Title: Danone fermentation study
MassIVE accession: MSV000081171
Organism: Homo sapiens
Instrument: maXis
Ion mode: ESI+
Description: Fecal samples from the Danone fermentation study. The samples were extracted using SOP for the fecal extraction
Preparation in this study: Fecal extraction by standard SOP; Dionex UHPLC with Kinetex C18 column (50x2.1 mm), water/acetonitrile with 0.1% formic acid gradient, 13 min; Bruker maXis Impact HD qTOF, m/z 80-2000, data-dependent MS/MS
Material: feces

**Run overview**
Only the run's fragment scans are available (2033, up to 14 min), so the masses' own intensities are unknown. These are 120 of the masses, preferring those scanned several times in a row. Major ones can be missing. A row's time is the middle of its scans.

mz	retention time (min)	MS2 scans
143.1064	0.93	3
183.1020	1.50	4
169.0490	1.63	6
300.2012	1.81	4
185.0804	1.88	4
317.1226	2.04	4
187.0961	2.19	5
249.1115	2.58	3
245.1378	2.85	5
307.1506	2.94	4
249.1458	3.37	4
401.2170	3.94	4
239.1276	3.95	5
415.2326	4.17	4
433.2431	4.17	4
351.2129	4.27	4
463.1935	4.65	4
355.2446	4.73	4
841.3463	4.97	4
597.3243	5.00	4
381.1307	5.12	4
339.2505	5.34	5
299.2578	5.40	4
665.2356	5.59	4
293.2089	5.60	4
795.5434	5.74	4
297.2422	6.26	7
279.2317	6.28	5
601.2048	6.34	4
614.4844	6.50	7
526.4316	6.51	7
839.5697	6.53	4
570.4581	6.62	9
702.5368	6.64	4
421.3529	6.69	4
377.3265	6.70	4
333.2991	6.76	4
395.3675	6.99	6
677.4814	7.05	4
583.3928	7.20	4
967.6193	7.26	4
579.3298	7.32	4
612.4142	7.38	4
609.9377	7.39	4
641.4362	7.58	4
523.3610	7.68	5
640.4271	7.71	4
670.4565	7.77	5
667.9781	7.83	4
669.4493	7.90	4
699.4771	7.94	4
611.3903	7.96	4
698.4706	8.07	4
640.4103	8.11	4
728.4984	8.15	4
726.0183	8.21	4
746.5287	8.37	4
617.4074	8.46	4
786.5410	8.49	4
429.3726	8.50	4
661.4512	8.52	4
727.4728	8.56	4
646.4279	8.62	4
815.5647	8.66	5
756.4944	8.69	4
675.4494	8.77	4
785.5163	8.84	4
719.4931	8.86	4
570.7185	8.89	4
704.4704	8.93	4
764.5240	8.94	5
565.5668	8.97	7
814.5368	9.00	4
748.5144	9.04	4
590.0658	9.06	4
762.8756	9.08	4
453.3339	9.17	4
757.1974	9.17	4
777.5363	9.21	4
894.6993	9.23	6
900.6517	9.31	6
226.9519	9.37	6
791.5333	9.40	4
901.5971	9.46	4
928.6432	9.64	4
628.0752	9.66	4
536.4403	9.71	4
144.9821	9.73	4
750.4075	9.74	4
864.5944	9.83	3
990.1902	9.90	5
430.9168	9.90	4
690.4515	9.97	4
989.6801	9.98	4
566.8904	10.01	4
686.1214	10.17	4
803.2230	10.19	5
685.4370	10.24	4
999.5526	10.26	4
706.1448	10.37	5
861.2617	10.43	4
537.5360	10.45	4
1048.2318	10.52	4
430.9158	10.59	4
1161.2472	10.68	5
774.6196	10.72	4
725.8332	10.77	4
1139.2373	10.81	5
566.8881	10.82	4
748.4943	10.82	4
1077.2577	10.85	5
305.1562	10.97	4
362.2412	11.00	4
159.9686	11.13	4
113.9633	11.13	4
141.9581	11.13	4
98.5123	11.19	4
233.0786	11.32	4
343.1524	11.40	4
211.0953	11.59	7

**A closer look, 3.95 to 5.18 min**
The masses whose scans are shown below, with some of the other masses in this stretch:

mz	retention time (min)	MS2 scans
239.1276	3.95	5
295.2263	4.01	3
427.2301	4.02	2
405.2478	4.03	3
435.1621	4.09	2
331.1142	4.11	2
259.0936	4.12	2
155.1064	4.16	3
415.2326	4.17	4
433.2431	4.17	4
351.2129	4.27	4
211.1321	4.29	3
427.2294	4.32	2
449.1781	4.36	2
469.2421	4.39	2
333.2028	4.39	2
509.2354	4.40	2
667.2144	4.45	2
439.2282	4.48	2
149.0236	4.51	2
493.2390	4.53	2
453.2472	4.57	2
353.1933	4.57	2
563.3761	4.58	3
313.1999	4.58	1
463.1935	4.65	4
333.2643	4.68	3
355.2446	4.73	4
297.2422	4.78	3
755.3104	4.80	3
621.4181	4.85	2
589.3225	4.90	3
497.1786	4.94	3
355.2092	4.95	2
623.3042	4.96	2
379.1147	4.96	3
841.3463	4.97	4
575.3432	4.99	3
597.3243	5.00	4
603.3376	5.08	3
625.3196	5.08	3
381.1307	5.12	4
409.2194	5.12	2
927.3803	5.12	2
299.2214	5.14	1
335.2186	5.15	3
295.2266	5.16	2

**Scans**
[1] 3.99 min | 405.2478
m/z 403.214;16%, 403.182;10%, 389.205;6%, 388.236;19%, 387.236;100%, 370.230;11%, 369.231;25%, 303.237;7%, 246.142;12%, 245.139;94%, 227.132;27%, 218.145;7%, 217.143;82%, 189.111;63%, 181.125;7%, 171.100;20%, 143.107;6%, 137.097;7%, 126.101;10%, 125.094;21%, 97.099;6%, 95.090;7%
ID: Neutral losses: H2O to 387.236. Ion formula probably C20H37O8+.

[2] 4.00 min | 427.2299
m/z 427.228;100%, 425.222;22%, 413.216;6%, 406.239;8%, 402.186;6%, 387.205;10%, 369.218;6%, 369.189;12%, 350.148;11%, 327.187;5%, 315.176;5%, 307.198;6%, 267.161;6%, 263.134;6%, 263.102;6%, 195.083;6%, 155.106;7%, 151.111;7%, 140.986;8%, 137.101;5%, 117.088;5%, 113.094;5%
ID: The ion is C20H36NaO8+. This ion alone may not settle the call.

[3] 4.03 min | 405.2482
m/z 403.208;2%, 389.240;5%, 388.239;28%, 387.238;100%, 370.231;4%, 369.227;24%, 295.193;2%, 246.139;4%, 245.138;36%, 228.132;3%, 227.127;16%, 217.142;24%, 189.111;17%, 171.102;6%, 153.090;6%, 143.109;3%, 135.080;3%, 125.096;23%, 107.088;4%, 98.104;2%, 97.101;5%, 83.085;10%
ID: Neutral losses: H2O to 387.238, 2 H2O to 369.227. Peaks explained: 387.238 C20H35O7+, 369.227 C20H33O6+, 245.138 C12H21O5+, 217.142 C11H21O4+, 189.111 C9H17O4+, 125.096 C8H13O+. Ion formula probably C20H37O8+.

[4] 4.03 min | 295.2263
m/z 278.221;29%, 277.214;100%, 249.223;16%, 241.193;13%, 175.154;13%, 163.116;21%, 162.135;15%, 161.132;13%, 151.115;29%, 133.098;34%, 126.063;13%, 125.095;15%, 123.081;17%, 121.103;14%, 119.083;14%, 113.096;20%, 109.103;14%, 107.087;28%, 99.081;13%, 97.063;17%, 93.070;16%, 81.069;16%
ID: Low-mass fragments fit 161.132 C12H17+, 99.081 C6H11O+, 93.070 C7H9+.

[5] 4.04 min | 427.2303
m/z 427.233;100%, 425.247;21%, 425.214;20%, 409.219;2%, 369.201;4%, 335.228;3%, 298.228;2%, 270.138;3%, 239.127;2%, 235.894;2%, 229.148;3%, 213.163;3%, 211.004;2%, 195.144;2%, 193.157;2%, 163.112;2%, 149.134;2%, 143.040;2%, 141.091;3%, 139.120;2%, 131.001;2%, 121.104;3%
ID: Neutral losses: H2O to 409.219. The ion is C20H36NaO8+. This ion alone may not settle the call.

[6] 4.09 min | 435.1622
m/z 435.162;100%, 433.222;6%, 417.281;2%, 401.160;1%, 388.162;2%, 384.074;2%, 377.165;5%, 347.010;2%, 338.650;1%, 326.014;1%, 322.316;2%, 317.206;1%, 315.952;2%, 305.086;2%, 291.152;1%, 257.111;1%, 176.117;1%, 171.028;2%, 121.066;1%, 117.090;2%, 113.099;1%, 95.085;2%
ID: Ion formula probably C20H28NaO9+. This scan alone may not settle the call.

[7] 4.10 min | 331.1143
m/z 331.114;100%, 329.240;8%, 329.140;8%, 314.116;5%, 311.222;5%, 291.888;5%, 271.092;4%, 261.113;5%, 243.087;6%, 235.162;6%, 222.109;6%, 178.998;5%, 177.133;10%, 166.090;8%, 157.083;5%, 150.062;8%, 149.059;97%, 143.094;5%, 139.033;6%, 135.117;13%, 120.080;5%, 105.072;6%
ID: Fragment formulas: 243.087 C11H15O6+, 149.059 C9H9O2+, 135.117 C10H15+. Ion formula probably C16H20NaO6+. Confidence 0.60.

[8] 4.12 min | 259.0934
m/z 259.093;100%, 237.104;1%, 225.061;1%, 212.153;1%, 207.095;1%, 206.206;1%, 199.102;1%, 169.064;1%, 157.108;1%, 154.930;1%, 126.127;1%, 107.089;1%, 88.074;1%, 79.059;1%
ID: Ion formula probably C13H16NaO4+. This scan alone may not settle the call.

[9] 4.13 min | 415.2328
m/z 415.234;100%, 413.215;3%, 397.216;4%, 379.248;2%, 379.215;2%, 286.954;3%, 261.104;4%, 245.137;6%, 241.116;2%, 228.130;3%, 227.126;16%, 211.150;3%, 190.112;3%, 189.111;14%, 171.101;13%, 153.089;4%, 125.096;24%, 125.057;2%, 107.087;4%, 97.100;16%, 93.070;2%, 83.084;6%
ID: Ion formula probably C21H35O8+. This scan alone may not settle the call. Confidence 0.90.

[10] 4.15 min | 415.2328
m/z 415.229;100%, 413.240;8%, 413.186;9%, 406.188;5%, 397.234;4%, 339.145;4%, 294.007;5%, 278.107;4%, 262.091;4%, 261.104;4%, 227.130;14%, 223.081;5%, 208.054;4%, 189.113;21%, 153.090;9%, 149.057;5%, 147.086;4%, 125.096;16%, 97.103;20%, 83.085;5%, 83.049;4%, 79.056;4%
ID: The ion is C21H35O8+. This scan alone may not settle the call.

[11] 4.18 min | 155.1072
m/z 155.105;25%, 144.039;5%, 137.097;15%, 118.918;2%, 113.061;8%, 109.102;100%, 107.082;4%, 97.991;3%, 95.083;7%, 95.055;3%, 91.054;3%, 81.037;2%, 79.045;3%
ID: Neutral losses: H2O to 137.097, CH2O2 to 109.102. C9H15O2+; most likely C9H14O2 as [M+H]+. No structure assigned. This scan alone may not settle the call. Confidence 0.90.
Structure candidates for C9H14O2 [M+H]+, most likely first:
  4-methyl-2-propan-2-yl-2,3-dihydropyran-6-one, CC1=CC(=O)OC(C(C)C)C1, p=0.34
  2-nonen-4-olide, CCCCCC1C=CC(=O)O1, p=0.14
  2-butan-2-yl-2,3-dihydropyran-6-one, CCC(C)C1CC=CC(=O)O1, p=0.03
  2-butyl-3-methyl-2H-furan-5-one, CCCCC1OC(=O)C=C1C, p=0.03
  2-(3-methylcyclohexen-1-yl)acetic acid, CC1C=C(CC(=O)O)CCC1, p=0.03
  other, p=0.43

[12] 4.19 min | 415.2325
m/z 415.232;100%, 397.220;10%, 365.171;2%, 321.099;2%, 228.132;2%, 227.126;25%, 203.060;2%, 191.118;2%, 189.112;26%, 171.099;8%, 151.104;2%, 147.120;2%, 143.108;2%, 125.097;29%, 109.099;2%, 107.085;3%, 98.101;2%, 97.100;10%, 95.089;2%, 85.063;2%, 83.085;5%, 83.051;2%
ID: Neutral losses: H2O to 397.220. The ion is C21H35O8+. This scan alone may not settle the call. Confidence 0.92.

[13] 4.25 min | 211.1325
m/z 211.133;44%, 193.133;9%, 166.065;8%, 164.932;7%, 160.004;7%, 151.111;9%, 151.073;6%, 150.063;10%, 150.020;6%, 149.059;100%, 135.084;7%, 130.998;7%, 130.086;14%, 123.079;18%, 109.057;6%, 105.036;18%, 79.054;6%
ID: Ion formula probably C12H19O3+. Confidence 0.81.
Structure candidates for C12H18O3 [M+H]+, most likely first:
  1-(3,4-dimethoxyphenyl)butan-1-ol, CCCC(O)c1ccc(OC)c(OC)c1, p=0.07
  1,2,3-trimethoxy-4,5,6-trimethylbenzene, COc1c(C)c(C)c(C)c(OC)c1OC, p=0.03
  other, p=0.90

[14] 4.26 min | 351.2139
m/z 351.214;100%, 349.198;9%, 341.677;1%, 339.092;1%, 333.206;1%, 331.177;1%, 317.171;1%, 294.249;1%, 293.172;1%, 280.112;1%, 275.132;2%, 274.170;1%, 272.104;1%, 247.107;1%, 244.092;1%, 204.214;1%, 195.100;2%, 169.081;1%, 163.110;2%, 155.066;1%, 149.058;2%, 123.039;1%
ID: Ion formula probably C18H32NaO5+. This ion alone may not settle the call.

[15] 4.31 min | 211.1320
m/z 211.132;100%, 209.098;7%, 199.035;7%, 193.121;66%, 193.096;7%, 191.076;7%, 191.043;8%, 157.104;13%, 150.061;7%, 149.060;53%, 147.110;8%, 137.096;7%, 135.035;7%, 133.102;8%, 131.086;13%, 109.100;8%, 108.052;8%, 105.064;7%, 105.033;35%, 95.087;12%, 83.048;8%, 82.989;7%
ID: Neutral losses: H2O to 193.121. The ion is C12H19O3+. This scan alone may not settle the call.

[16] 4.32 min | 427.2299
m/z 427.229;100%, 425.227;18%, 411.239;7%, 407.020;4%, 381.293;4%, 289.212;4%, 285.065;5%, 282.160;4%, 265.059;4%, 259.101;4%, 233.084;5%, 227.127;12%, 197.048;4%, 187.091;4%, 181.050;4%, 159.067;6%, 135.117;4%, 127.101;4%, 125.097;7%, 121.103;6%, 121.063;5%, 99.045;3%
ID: Low-mass fragments fit 135.117 C10H15+, 125.097 C8H13O+.

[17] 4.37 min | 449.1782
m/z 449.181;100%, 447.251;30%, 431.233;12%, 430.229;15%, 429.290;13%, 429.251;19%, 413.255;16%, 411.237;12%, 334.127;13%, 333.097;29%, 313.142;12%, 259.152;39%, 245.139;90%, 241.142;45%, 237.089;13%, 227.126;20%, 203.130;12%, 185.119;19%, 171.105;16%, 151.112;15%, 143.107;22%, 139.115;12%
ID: Ion formula probably C21H30NaO9+. This scan alone may not settle the call. Confidence 0.79.

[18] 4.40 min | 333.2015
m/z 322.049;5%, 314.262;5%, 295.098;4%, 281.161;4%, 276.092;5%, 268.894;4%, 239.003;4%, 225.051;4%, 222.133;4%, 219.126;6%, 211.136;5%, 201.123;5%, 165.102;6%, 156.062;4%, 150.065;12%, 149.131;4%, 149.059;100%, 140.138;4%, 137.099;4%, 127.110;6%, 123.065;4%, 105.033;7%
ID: Ion formula probably C18H30NaO4+. This ion alone may not settle the call. Confidence 0.70.

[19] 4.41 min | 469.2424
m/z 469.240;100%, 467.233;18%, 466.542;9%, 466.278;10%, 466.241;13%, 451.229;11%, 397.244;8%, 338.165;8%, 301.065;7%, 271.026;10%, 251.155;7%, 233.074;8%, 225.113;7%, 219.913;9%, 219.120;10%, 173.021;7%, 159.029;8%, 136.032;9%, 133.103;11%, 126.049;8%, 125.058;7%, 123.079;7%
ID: The ion is C22H38NaO9+. This ion alone may not settle the call.

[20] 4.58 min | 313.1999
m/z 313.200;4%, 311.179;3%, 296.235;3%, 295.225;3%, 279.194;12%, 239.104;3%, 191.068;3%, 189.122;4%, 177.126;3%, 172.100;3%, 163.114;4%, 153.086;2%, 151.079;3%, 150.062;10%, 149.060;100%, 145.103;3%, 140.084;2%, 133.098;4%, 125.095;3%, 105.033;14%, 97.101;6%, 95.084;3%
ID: Ion formula probably C17H29O5+. This scan alone may not settle the call. Confidence 0.84.
Structure candidates for C17H28O5 [M+H]+, most likely first:
  Arteether, CCOC1OC2OC3(C)CCC4C(C)CCC(C1C)C24OO3, p=0.19
  dimethyl 2-[(E)-6-cyclohexyloxyhex-4-enyl]propanedioate, COC(=O)C(CCCC=CCOC1CCCCC1)C(=O)OC, p=0.08
  other, p=0.73

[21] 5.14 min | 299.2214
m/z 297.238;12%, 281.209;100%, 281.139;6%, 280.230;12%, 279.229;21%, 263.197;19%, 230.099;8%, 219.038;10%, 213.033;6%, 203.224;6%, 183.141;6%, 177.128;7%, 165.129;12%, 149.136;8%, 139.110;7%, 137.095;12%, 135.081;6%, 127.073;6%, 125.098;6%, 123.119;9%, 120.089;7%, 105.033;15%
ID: Assigned ions: 281.209 C17H29O3+, 137.095 C9H13O+, 105.033 C7H5O+. The ion is C17H31O4+. Confidence 0.95.

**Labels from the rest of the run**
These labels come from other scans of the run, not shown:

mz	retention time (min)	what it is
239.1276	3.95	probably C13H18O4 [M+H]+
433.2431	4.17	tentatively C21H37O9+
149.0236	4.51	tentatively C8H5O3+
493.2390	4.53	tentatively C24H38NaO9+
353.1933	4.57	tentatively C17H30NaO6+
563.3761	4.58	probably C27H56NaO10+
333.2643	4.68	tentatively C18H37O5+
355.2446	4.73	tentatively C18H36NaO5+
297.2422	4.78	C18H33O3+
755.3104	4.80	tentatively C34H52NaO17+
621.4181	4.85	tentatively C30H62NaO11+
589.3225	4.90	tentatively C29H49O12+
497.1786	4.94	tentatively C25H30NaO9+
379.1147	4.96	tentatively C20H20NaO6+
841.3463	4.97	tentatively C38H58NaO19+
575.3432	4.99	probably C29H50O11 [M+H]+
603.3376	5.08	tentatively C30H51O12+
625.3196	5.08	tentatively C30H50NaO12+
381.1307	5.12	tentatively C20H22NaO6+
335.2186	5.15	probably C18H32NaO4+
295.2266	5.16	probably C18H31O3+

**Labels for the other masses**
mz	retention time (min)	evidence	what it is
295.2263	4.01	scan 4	unlabelled
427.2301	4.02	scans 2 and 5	probably C20H36NaO8+
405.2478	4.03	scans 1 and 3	tentatively C20H37O8+
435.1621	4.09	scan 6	tentatively C20H28NaO9+
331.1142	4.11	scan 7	tentatively C16H20NaO6+
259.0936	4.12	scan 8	tentatively C13H16NaO4+
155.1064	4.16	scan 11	probably C9H14O2 [M+H]+
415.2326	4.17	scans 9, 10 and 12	tentatively C21H35O8+
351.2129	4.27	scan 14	tentatively C18H32NaO5+
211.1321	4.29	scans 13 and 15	tentatively C12H19O3+
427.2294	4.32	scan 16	unlabelled
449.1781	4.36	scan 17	tentatively C21H30NaO9+
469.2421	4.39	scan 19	probably C22H38NaO9+
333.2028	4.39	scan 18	tentatively C18H30NaO4+
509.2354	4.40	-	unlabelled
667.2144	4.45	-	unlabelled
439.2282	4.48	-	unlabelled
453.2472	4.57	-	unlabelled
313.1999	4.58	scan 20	tentatively C17H29O5+
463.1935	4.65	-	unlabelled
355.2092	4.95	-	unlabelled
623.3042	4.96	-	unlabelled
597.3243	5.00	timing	probably [M+Na]+ of the molecule that gives 575.3432 (C29H50O11)
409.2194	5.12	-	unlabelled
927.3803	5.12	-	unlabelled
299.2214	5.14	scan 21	C17H31O4+

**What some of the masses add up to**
- At 4.99 min, 2 masses probably come from one molecule, C29H50O11: 575.3432 [M+H]+ and 597.3243 [M+Na]+.